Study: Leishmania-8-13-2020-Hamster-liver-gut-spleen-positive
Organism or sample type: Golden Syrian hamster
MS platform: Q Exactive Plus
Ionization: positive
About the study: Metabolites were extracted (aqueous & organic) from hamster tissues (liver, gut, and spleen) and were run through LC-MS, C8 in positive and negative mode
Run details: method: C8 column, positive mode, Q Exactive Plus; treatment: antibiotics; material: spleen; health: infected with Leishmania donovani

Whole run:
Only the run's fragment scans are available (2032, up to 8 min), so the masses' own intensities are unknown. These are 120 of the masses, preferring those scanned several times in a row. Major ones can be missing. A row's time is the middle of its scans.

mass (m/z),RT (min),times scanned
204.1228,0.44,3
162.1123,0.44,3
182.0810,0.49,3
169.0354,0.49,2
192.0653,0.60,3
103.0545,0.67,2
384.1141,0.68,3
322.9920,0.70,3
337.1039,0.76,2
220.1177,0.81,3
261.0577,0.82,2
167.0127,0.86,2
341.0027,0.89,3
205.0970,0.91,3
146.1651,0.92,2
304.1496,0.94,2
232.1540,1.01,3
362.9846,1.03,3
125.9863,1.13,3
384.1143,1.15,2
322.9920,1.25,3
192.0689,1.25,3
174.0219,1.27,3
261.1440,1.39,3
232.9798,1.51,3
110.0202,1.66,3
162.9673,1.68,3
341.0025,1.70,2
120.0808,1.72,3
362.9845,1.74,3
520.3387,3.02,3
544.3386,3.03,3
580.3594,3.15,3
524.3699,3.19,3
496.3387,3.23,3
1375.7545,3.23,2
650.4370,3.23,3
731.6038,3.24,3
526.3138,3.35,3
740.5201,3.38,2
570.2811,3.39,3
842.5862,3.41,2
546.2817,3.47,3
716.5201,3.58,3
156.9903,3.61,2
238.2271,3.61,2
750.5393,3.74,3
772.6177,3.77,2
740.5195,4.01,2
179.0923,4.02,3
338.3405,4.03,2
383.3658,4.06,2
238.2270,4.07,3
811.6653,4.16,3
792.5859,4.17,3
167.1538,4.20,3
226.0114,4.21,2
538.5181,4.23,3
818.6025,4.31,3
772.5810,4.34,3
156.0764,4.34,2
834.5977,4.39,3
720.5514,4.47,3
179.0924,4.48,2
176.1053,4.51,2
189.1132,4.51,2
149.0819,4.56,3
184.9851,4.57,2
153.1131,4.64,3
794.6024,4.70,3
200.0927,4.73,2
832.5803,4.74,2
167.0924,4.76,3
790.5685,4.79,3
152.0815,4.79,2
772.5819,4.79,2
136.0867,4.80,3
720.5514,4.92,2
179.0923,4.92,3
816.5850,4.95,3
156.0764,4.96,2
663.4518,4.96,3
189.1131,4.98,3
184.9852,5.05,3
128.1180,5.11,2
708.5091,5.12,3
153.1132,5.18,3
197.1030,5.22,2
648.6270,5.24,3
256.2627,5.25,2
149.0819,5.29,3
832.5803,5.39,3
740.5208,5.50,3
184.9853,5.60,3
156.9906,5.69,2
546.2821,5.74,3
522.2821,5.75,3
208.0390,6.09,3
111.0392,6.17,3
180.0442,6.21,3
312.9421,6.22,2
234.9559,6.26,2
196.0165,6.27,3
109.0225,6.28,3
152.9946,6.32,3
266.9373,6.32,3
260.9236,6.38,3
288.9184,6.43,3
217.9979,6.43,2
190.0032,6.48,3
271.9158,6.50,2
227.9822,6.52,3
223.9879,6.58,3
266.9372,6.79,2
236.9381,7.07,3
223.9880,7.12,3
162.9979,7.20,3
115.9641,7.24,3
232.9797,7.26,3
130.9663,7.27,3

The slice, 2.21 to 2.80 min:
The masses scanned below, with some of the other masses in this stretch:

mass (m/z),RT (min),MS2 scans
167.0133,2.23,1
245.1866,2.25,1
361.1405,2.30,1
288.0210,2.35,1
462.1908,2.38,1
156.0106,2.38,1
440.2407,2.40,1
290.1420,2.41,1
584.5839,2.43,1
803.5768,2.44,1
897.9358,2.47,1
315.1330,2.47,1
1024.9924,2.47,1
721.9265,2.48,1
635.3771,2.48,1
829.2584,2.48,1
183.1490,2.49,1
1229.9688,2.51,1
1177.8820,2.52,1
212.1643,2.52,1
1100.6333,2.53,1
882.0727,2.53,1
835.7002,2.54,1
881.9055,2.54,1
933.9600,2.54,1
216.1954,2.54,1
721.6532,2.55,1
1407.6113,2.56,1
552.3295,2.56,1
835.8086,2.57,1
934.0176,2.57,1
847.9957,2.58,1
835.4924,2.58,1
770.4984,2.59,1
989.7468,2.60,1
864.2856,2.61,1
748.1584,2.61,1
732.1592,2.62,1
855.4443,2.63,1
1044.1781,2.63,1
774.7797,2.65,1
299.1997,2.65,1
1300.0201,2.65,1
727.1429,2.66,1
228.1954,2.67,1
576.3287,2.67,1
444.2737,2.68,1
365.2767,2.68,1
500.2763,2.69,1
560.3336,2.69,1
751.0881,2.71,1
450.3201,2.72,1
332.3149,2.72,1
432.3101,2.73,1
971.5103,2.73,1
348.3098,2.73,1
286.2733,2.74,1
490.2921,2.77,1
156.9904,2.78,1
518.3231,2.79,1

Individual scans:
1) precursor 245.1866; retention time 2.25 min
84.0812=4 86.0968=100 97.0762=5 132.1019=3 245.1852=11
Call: Ion C12H25N2O3+, likely [M+H]+ of C12H24N2O3; structure open. (p = 0.99). Likely class: Carboxylic acids and derivatives.
Fragment ions: 86.0968 C5H12N+; 97.0762 C5H9N2+; 245.1852 C12H25N2O3+ (precursor)
Ranked candidates for C12H24N2O3 [M+H]+: Isoleucylisoleucine, CCC(C)C(N)C(=O)NC(C(=O)O)C(C)CC: 0.06; Leucylleucine, CC(C)CC(N)C(=O)NC(CC(C)C)C(=O)O: 0.05; H-Leu-Ile-OH, CCC(C)C(NC(=O)C(N)CC(C)C)C(=O)O: 0.05; H-Ile-Leu-OH, CCC(C)C(N)C(=O)NC(CC(C)C)C(=O)O: 0.04; none of these: 0.80

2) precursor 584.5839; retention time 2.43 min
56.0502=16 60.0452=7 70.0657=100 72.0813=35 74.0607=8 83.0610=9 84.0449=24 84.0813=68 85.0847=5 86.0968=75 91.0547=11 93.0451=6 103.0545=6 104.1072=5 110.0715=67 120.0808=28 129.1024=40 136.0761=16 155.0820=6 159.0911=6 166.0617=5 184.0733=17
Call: Small ions: 155.0820 C7H11N2O2+, 136.0761 C8H10NO+, 120.0808 C8H10N+, 110.0715 C5H8N3+, 104.1072 C5H14NO+, 103.0545 C8H7+, 93.0451 C5H5N2+, 91.0547 C7H7+, 86.0968 C5H12N+, 84.0813 C5H10N+, 84.0449 C4H6NO+, 83.0610 C4H7N2+, 74.0607 C3H8NO+, 72.0813 C4H10N+, 70.0657 C4H8N+, 60.0452 C2H6NO+, 56.0502 C3H6N+.

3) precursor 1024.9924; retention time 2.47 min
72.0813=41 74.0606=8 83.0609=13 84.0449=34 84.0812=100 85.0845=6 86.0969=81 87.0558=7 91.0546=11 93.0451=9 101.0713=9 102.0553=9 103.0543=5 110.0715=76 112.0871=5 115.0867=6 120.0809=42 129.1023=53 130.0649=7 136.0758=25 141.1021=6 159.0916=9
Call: Small ions: 159.0916 C10H11N2+, 130.0649 C9H8N+, 120.0809 C8H10N+, 115.0867 C5H11N2O+, 112.0871 C5H10N3+, 110.0715 C5H8N3+, 103.0543 C8H7+, 102.0553 C4H8NO2+, 101.0713 C4H9N2O+, 93.0451 C5H5N2+, 91.0546 C7H7+, 87.0558 C3H7N2O+, 86.0969 C5H12N+, 84.0812 C5H10N+, 84.0449 C4H6NO+, 83.0609 C4H7N2+, 74.0606 C3H8NO+, 72.0813 C4H10N+.

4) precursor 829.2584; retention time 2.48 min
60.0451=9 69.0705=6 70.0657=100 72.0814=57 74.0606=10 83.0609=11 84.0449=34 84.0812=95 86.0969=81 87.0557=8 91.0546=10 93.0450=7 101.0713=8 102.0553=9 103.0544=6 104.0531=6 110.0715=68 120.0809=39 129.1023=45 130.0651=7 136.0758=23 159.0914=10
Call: Small ions: 159.0914 C10H11N2+, 130.0651 C9H8N+, 120.0809 C8H10N+, 110.0715 C5H8N3+, 103.0544 C8H7+, 102.0553 C4H8NO2+, 101.0713 C4H9N2O+, 93.0450 C5H5N2+, 91.0546 C7H7+, 87.0557 C3H7N2O+, 86.0969 C5H12N+, 84.0812 C5H10N+, 84.0449 C4H6NO+, 83.0609 C4H7N2+, 74.0606 C3H8NO+, 72.0814 C4H10N+, 70.0657 C4H8N+, 69.0705 C5H9+, 60.0451 C2H6NO+.

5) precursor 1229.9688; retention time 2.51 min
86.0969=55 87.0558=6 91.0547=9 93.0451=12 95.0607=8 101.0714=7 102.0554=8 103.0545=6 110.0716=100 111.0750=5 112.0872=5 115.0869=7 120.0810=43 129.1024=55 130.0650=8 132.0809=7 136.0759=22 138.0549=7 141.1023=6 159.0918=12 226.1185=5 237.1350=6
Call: Small ions: 159.0918 C10H11N2+, 132.0809 C9H10N+, 130.0650 C9H8N+, 120.0810 C8H10N+, 115.0869 C5H11N2O+, 112.0872 C5H10N3+, 110.0716 C5H8N3+, 103.0545 C8H7+, 102.0554 C4H8NO2+, 101.0714 C4H9N2O+, 95.0607 C5H7N2+, 93.0451 C5H5N2+, 91.0547 C7H7+, 87.0558 C3H7N2O+, 86.0969 C5H12N+.

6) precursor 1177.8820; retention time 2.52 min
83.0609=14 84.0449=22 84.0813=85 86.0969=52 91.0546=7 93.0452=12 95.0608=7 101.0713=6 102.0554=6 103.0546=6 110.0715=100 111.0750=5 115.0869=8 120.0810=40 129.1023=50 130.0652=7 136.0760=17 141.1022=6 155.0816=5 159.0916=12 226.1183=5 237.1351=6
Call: Small ions: 159.0916 C10H11N2+, 136.0760 C8H10NO+, 130.0652 C9H8N+, 120.0810 C8H10N+, 115.0869 C5H11N2O+, 110.0715 C5H8N3+, 103.0546 C8H7+, 102.0554 C4H8NO2+, 101.0713 C4H9N2O+, 95.0608 C5H7N2+, 93.0452 C5H5N2+, 91.0546 C7H7+, 86.0969 C5H12N+, 84.0813 C5H10N+, 84.0449 C4H6NO+, 83.0609 C4H7N2+.

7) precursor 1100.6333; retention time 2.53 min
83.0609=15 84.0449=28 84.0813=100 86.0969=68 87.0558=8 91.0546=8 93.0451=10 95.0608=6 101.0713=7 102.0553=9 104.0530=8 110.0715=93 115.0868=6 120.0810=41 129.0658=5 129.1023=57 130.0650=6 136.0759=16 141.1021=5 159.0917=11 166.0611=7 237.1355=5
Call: Small ions: 159.0917 C10H11N2+, 136.0759 C8H10NO+, 130.0650 C9H8N+, 120.0810 C8H10N+, 115.0868 C5H11N2O+, 110.0715 C5H8N3+, 102.0553 C4H8NO2+, 101.0713 C4H9N2O+, 95.0608 C5H7N2+, 93.0451 C5H5N2+, 91.0546 C7H7+, 87.0558 C3H7N2O+, 86.0969 C5H12N+, 84.0813 C5H10N+, 84.0449 C4H6NO+, 83.0609 C4H7N2+.

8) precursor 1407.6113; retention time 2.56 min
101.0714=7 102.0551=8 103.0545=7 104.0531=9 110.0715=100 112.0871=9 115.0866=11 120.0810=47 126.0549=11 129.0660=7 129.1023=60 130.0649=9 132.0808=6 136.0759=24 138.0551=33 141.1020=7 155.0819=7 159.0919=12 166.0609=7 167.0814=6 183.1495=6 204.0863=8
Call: Small ions: 159.0919 C10H11N2+, 155.0819 C7H11N2O2+, 132.0808 C9H10N+, 130.0649 C9H8N+, 129.0660 C5H9N2O2+, 120.0810 C8H10N+, 115.0866 C5H11N2O+, 112.0871 C5H10N3+, 110.0715 C5H8N3+, 103.0545 C8H7+, 102.0551 C4H8NO2+, 101.0714 C4H9N2O+.

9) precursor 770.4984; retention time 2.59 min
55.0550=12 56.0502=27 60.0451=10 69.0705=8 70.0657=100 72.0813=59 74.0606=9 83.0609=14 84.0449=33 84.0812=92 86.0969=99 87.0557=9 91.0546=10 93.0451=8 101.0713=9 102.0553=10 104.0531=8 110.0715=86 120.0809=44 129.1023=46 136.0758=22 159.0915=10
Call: Small ions: 159.0915 C10H11N2+, 120.0809 C8H10N+, 110.0715 C5H8N3+, 102.0553 C4H8NO2+, 101.0713 C4H9N2O+, 93.0451 C5H5N2+, 91.0546 C7H7+, 87.0557 C3H7N2O+, 86.0969 C5H12N+, 84.0812 C5H10N+, 84.0449 C4H6NO+, 83.0609 C4H7N2+, 74.0606 C3H8NO+, 72.0813 C4H10N+, 70.0657 C4H8N+, 69.0705 C5H9+, 60.0451 C2H6NO+, 56.0502 C3H6N+, 55.0550 C4H7+.

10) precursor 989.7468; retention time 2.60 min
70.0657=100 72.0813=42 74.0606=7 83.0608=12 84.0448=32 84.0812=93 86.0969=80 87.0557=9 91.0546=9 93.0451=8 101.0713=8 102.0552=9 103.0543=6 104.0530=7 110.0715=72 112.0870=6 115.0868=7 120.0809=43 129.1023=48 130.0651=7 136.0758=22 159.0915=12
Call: Small ions: 159.0915 C10H11N2+, 130.0651 C9H8N+, 120.0809 C8H10N+, 115.0868 C5H11N2O+, 112.0870 C5H10N3+, 110.0715 C5H8N3+, 103.0543 C8H7+, 102.0552 C4H8NO2+, 101.0713 C4H9N2O+, 93.0451 C5H5N2+, 91.0546 C7H7+, 87.0557 C3H7N2O+, 86.0969 C5H12N+, 84.0812 C5H10N+, 84.0448 C4H6NO+, 83.0608 C4H7N2+, 74.0606 C3H8NO+, 72.0813 C4H10N+, 70.0657 C4H8N+.

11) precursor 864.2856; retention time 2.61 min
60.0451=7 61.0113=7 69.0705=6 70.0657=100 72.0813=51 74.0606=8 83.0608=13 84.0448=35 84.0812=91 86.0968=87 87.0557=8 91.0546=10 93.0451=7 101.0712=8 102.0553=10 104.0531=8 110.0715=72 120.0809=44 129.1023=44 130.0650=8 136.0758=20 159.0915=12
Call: Small ions: 159.0915 C10H11N2+, 130.0650 C9H8N+, 120.0809 C8H10N+, 110.0715 C5H8N3+, 102.0553 C4H8NO2+, 101.0712 C4H9N2O+, 93.0451 C5H5N2+, 91.0546 C7H7+, 87.0557 C3H7N2O+, 86.0968 C5H12N+, 84.0812 C5H10N+, 84.0448 C4H6NO+, 83.0608 C4H7N2+, 74.0606 C3H8NO+, 72.0813 C4H10N+, 70.0657 C4H8N+, 69.0705 C5H9+, 60.0451 C2H6NO+.

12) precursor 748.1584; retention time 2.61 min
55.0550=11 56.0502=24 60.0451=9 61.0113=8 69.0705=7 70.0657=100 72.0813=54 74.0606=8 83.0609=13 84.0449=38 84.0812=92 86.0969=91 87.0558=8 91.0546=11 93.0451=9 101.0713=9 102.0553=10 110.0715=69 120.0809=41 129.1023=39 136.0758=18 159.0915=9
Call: Small ions: 159.0915 C10H11N2+, 120.0809 C8H10N+, 110.0715 C5H8N3+, 102.0553 C4H8NO2+, 101.0713 C4H9N2O+, 93.0451 C5H5N2+, 91.0546 C7H7+, 87.0558 C3H7N2O+, 86.0969 C5H12N+, 84.0812 C5H10N+, 84.0449 C4H6NO+, 83.0609 C4H7N2+, 74.0606 C3H8NO+, 72.0813 C4H10N+, 70.0657 C4H8N+, 69.0705 C5H9+, 60.0451 C2H6NO+, 56.0502 C3H6N+, 55.0550 C4H7+.

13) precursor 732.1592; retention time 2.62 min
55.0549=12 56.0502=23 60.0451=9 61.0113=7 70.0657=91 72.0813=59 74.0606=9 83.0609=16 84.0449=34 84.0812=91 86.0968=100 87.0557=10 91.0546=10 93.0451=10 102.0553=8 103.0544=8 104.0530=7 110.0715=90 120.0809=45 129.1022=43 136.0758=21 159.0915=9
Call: Small ions: 159.0915 C10H11N2+, 120.0809 C8H10N+, 110.0715 C5H8N3+, 103.0544 C8H7+, 102.0553 C4H8NO2+, 93.0451 C5H5N2+, 91.0546 C7H7+, 87.0557 C3H7N2O+, 86.0968 C5H12N+, 84.0812 C5H10N+, 84.0449 C4H6NO+, 83.0609 C4H7N2+, 74.0606 C3H8NO+, 72.0813 C4H10N+, 70.0657 C4H8N+, 60.0451 C2H6NO+, 56.0502 C3H6N+, 55.0549 C4H7+.

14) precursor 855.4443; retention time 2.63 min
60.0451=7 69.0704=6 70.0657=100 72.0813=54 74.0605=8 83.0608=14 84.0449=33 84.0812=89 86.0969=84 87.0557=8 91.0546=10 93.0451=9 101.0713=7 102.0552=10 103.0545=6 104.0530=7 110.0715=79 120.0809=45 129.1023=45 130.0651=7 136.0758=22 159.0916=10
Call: Small ions: 159.0916 C10H11N2+, 130.0651 C9H8N+, 120.0809 C8H10N+, 110.0715 C5H8N3+, 103.0545 C8H7+, 102.0552 C4H8NO2+, 101.0713 C4H9N2O+, 93.0451 C5H5N2+, 91.0546 C7H7+, 87.0557 C3H7N2O+, 86.0969 C5H12N+, 84.0812 C5H10N+, 84.0449 C4H6NO+, 83.0608 C4H7N2+, 74.0605 C3H8NO+, 72.0813 C4H10N+, 70.0657 C4H8N+, 69.0704 C5H9+, 60.0451 C2H6NO+.

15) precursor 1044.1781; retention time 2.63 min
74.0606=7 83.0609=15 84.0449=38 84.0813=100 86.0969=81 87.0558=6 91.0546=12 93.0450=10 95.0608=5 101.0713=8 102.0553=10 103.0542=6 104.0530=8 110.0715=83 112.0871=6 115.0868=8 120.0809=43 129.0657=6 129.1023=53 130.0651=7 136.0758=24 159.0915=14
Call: Small ions: 159.0915 C10H11N2+, 130.0651 C9H8N+, 129.0657 C5H9N2O2+, 120.0809 C8H10N+, 115.0868 C5H11N2O+, 112.0871 C5H10N3+, 110.0715 C5H8N3+, 103.0542 C8H7+, 102.0553 C4H8NO2+, 101.0713 C4H9N2O+, 95.0608 C5H7N2+, 93.0450 C5H5N2+, 91.0546 C7H7+, 87.0558 C3H7N2O+, 86.0969 C5H12N+, 84.0813 C5H10N+, 84.0449 C4H6NO+, 83.0609 C4H7N2+, 74.0606 C3H8NO+.

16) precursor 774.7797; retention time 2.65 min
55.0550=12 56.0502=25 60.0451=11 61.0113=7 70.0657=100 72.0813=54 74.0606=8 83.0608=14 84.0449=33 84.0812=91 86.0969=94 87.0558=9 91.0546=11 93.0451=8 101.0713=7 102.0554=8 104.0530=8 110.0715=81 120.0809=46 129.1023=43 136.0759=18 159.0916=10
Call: Small ions: 159.0916 C10H11N2+, 120.0809 C8H10N+, 110.0715 C5H8N3+, 102.0554 C4H8NO2+, 101.0713 C4H9N2O+, 93.0451 C5H5N2+, 91.0546 C7H7+, 87.0558 C3H7N2O+, 86.0969 C5H12N+, 84.0812 C5H10N+, 84.0449 C4H6NO+, 83.0608 C4H7N2+, 74.0606 C3H8NO+, 72.0813 C4H10N+, 70.0657 C4H8N+, 60.0451 C2H6NO+, 56.0502 C3H6N+, 55.0550 C4H7+.

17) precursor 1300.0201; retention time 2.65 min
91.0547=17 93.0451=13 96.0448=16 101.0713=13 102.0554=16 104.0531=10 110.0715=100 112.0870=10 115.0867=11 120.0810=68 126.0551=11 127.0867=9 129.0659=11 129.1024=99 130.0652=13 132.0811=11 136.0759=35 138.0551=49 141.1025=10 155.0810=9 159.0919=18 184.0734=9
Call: Small ions: 159.0919 C10H11N2+, 136.0759 C8H10NO+, 132.0811 C9H10N+, 130.0652 C9H8N+, 129.0659 C5H9N2O2+, 120.0810 C8H10N+, 115.0867 C5H11N2O+, 112.0870 C5H10N3+, 110.0715 C5H8N3+, 102.0554 C4H8NO2+, 101.0713 C4H9N2O+, 96.0448 C5H6NO+, 93.0451 C5H5N2+, 91.0547 C7H7+.

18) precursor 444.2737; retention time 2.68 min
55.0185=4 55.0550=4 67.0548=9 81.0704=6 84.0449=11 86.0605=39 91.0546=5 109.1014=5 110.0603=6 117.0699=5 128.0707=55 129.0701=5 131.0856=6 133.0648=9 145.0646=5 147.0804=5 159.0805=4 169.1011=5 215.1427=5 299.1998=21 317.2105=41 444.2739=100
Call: The ion is C26H38NO5+. (p = 0.92).
Fragment ions: 55.0185 C3H3O+; 55.0550 C4H7+; 67.0548 C5H7+; 81.0704 C6H9+; 84.0449 C4H6NO+; 86.0605 C4H8NO+; 91.0546 C7H7+; 109.1014 C8H13+; 110.0603 C6H8NO+; 117.0699 C9H9+; 128.0707 C6H10NO2+; 129.0701 C10H9+; 131.0856 C10H11+; 133.0648 C9H9O+; 145.0646 C10H9O+; 147.0804 C10H11O+; 159.0805 C11H11O+; 169.1011 C13H13+; 215.1427 C15H19O+; 317.2105 C20H29O3+; 444.2739 C26H38NO5+ (precursor)

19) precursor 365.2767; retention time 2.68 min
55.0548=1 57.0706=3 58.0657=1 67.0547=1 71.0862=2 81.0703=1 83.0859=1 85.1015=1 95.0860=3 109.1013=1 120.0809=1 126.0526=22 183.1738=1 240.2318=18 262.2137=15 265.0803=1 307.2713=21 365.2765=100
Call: [M+Na]+ of C19H38N2O3: Lauramidopropyl betaine, CCCCCCCCCCCC(=O)NCCC[N+](C)(C)CC(=O)[O-], or an isomer much like it. (p = 0.92). Likely class: Carboxylic acids and derivatives.
Fragment ions: 55.0548 C4H7+; 57.0706 C4H9+; 58.0657 C3H8N+; 71.0862 C5H11+; 81.0703 C6H9+; 83.0859 C6H11+; 85.1015 C6H13+; 95.0860 C7H11+; 109.1013 C8H13+; 126.0526 C4H9NNaO2+; 240.2318 C15H30NO+; 262.2137 C15H29NNaO+; 307.2713 C17H36N2NaO+ loss of C2H2O2; 365.2765 C19H38N2NaO3+ (precursor)

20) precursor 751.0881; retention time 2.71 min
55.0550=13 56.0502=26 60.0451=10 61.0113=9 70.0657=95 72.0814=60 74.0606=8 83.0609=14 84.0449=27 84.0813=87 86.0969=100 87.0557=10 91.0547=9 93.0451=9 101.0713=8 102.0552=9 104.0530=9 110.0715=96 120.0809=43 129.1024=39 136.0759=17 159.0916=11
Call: Small ions: 159.0916 C10H11N2+, 120.0809 C8H10N+, 110.0715 C5H8N3+, 102.0552 C4H8NO2+, 101.0713 C4H9N2O+, 93.0451 C5H5N2+, 91.0547 C7H7+, 87.0557 C3H7N2O+, 86.0969 C5H12N+, 84.0813 C5H10N+, 84.0449 C4H6NO+, 83.0609 C4H7N2+, 74.0606 C3H8NO+, 72.0814 C4H10N+, 70.0657 C4H8N+, 60.0451 C2H6NO+, 56.0502 C3H6N+, 55.0550 C4H7+.

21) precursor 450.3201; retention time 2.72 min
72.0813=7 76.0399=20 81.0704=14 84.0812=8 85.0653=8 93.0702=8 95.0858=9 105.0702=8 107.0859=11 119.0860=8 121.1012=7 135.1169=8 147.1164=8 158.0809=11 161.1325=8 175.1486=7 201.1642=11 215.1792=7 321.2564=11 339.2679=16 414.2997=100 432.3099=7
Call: Level 3: C26H43NO5 | [M+H]+ | Glycoursodeoxycholic acid or isomer | CC(CCC(=O)NCC(=O)O)C1CCC2C3C(O)CC4CC(O)CCC4(C)C3CCC12C The spectrum does not separate it from glycodeoxycholic acid (CC(CCC(=O)NCC(=O)O)C1CCC2C3CCC4CC(O)CCC4(C)C3CC(O)C12C). Compound class: Lipids and lipid-like molecules / Steroids and steroid derivatives.
Fragment ions: 76.0399 C2H6NO2+; 81.0704 C6H9+; 85.0653 C5H9O+; 93.0702 C7H9+; 95.0858 C7H11+; 105.0702 C8H9+; 107.0859 C8H11+; 119.0860 C9H11+; 121.1012 C9H13+; 135.1169 C10H15+; 147.1164 C11H15+; 158.0809 C7H12NO3+; 161.1325 C12H17+; 175.1486 C13H19+; 201.1642 C15H21+; 215.1792 C16H23+; 339.2679 C24H35O+; 414.2997 C26H40NO3+ loss of 2 H2O; 432.3099 C26H42NO4+ loss of H2O

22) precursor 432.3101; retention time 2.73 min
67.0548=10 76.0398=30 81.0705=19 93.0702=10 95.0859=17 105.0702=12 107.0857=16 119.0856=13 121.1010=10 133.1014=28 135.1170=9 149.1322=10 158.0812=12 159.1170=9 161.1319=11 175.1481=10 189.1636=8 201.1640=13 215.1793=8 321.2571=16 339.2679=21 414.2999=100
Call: Elutes with scan 21, and the two masses fit one molecule, C26H43NO5, as [M+H]+ there and [M+H-H2O]+ here. That would make the ion C26H42NO4+.
Fragment ions: 67.0548 C5H7+; 76.0398 C2H6NO2+; 81.0705 C6H9+; 93.0702 C7H9+; 95.0859 C7H11+; 105.0702 C8H9+; 107.0857 C8H11+; 119.0856 C9H11+; 121.1010 C9H13+; 133.1014 C10H13+; 135.1170 C10H15+; 149.1322 C11H17+; 158.0812 C7H12NO3+; 159.1170 C12H15+; 161.1319 C12H17+; 175.1481 C13H19+; 189.1636 C14H21+; 201.1640 C15H21+; 215.1793 C16H23+; 321.2571 C24H33+; 339.2679 C24H35O+ loss of C2H7NO3; 414.2999 C26H40NO3+ loss of H2O

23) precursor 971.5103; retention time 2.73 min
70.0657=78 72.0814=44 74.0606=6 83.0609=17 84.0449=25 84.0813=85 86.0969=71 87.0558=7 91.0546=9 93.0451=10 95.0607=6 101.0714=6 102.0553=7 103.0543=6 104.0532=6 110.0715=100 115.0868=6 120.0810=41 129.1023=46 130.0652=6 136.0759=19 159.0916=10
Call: Small ions: 159.0916 C10H11N2+, 136.0759 C8H10NO+, 130.0652 C9H8N+, 120.0810 C8H10N+, 115.0868 C5H11N2O+, 110.0715 C5H8N3+, 103.0543 C8H7+, 102.0553 C4H8NO2+, 101.0714 C4H9N2O+, 95.0607 C5H7N2+, 93.0451 C5H5N2+, 91.0546 C7H7+, 87.0558 C3H7N2O+, 86.0969 C5H12N+, 84.0813 C5H10N+, 84.0449 C4H6NO+, 83.0609 C4H7N2+, 74.0606 C3H8NO+, 72.0814 C4H10N+, 70.0657 C4H8N+.

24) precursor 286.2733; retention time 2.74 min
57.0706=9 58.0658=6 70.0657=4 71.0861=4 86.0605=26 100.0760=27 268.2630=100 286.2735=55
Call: Ion C17H36NO2+, likely [M+H]+ of C17H35NO2; structure open. (p = 0.90).
Fragment ions: 57.0706 C4H9+; 58.0658 C3H8N+; 71.0861 C5H11+; 86.0605 C4H8NO+; 100.0760 C5H10NO+; 268.2630 C17H34NO+ loss of H2O; 286.2735 C17H36NO2+ (precursor)

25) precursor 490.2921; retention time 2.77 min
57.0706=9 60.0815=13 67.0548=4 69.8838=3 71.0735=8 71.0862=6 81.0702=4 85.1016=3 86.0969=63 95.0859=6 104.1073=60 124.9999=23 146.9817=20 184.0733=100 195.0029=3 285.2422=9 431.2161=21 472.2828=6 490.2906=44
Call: Ion C24H45NO7P+, likely [M+H]+ of C24H44NO7P; structure open. (p = 0.93). Likely class: Glycerophospholipids.
Fragment ions: 57.0706 C4H9+; 60.0815 C3H10N+; 71.0862 C5H11+; 81.0702 C6H9+; 86.0969 C5H12N+; 95.0859 C7H11+; 104.1073 C5H14NO+; 124.9999 C2H6O4P+; 184.0733 C5H15NO4P+; 285.2422 C17H33O3+; 472.2828 C24H43NO6P+ loss of H2O; 490.2906 C24H45NO7P+ (precursor)

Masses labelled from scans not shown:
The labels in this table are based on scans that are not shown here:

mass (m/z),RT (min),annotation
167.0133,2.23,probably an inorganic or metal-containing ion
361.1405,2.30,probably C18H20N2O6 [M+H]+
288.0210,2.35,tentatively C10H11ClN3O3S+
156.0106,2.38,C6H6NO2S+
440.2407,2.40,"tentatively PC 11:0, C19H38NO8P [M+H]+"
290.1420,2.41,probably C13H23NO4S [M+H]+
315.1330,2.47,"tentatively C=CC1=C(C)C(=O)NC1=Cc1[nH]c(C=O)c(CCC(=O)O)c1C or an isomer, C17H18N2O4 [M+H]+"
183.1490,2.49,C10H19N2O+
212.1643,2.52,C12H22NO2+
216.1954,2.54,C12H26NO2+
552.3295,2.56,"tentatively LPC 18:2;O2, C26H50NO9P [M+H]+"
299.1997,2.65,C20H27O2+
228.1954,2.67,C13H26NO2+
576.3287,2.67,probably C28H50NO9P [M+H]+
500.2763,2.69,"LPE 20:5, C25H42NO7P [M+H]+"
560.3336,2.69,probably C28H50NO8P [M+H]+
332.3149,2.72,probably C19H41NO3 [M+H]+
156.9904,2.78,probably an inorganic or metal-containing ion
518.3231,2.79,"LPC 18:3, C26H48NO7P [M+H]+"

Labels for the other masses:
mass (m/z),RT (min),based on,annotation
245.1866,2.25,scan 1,probably C12H24N2O3 [M+H]+
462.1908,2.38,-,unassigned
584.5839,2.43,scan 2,unassigned
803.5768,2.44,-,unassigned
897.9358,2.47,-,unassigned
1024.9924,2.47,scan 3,unassigned
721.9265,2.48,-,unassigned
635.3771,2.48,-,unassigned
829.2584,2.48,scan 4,unassigned
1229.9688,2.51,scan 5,unassigned
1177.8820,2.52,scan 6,unassigned
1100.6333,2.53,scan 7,unassigned
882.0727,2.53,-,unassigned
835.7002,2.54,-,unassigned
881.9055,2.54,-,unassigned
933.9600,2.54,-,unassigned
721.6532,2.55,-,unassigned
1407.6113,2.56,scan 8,unassigned
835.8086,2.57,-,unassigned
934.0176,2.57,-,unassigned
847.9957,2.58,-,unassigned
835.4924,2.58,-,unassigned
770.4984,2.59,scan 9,unassigned
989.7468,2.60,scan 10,unassigned
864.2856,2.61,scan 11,unassigned
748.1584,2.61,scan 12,unassigned
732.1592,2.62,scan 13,unassigned
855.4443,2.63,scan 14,unassigned
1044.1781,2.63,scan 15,unassigned
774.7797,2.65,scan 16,unassigned
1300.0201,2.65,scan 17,unassigned
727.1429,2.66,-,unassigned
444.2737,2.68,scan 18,C26H38NO5+
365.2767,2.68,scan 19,"Lauramidopropyl betaine or an isomer, C19H38N2O3 [M+Na]+, usually a lab contaminant"
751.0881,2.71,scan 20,unassigned
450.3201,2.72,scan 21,"tentatively Glycoursodeoxycholic acid or an isomer, C26H43NO5 [M+H]+"
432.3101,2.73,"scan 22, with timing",probably [M+H-H2O]+ of the molecule that gives 450.3201 (tentatively Glycoursodeoxycholic acid or an isomer)
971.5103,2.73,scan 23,unassigned
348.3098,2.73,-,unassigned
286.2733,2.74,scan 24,probably C17H35NO2 [M+H]+
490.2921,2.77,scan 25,probably C24H44NO7P [M+H]+

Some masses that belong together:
- At 2.72 min, 2 masses probably come from one molecule, tentatively Glycoursodeoxycholic acid or an isomer (C26H43NO5): 450.3201 [M+H]+ and 432.3101 [M+H-H2O]+.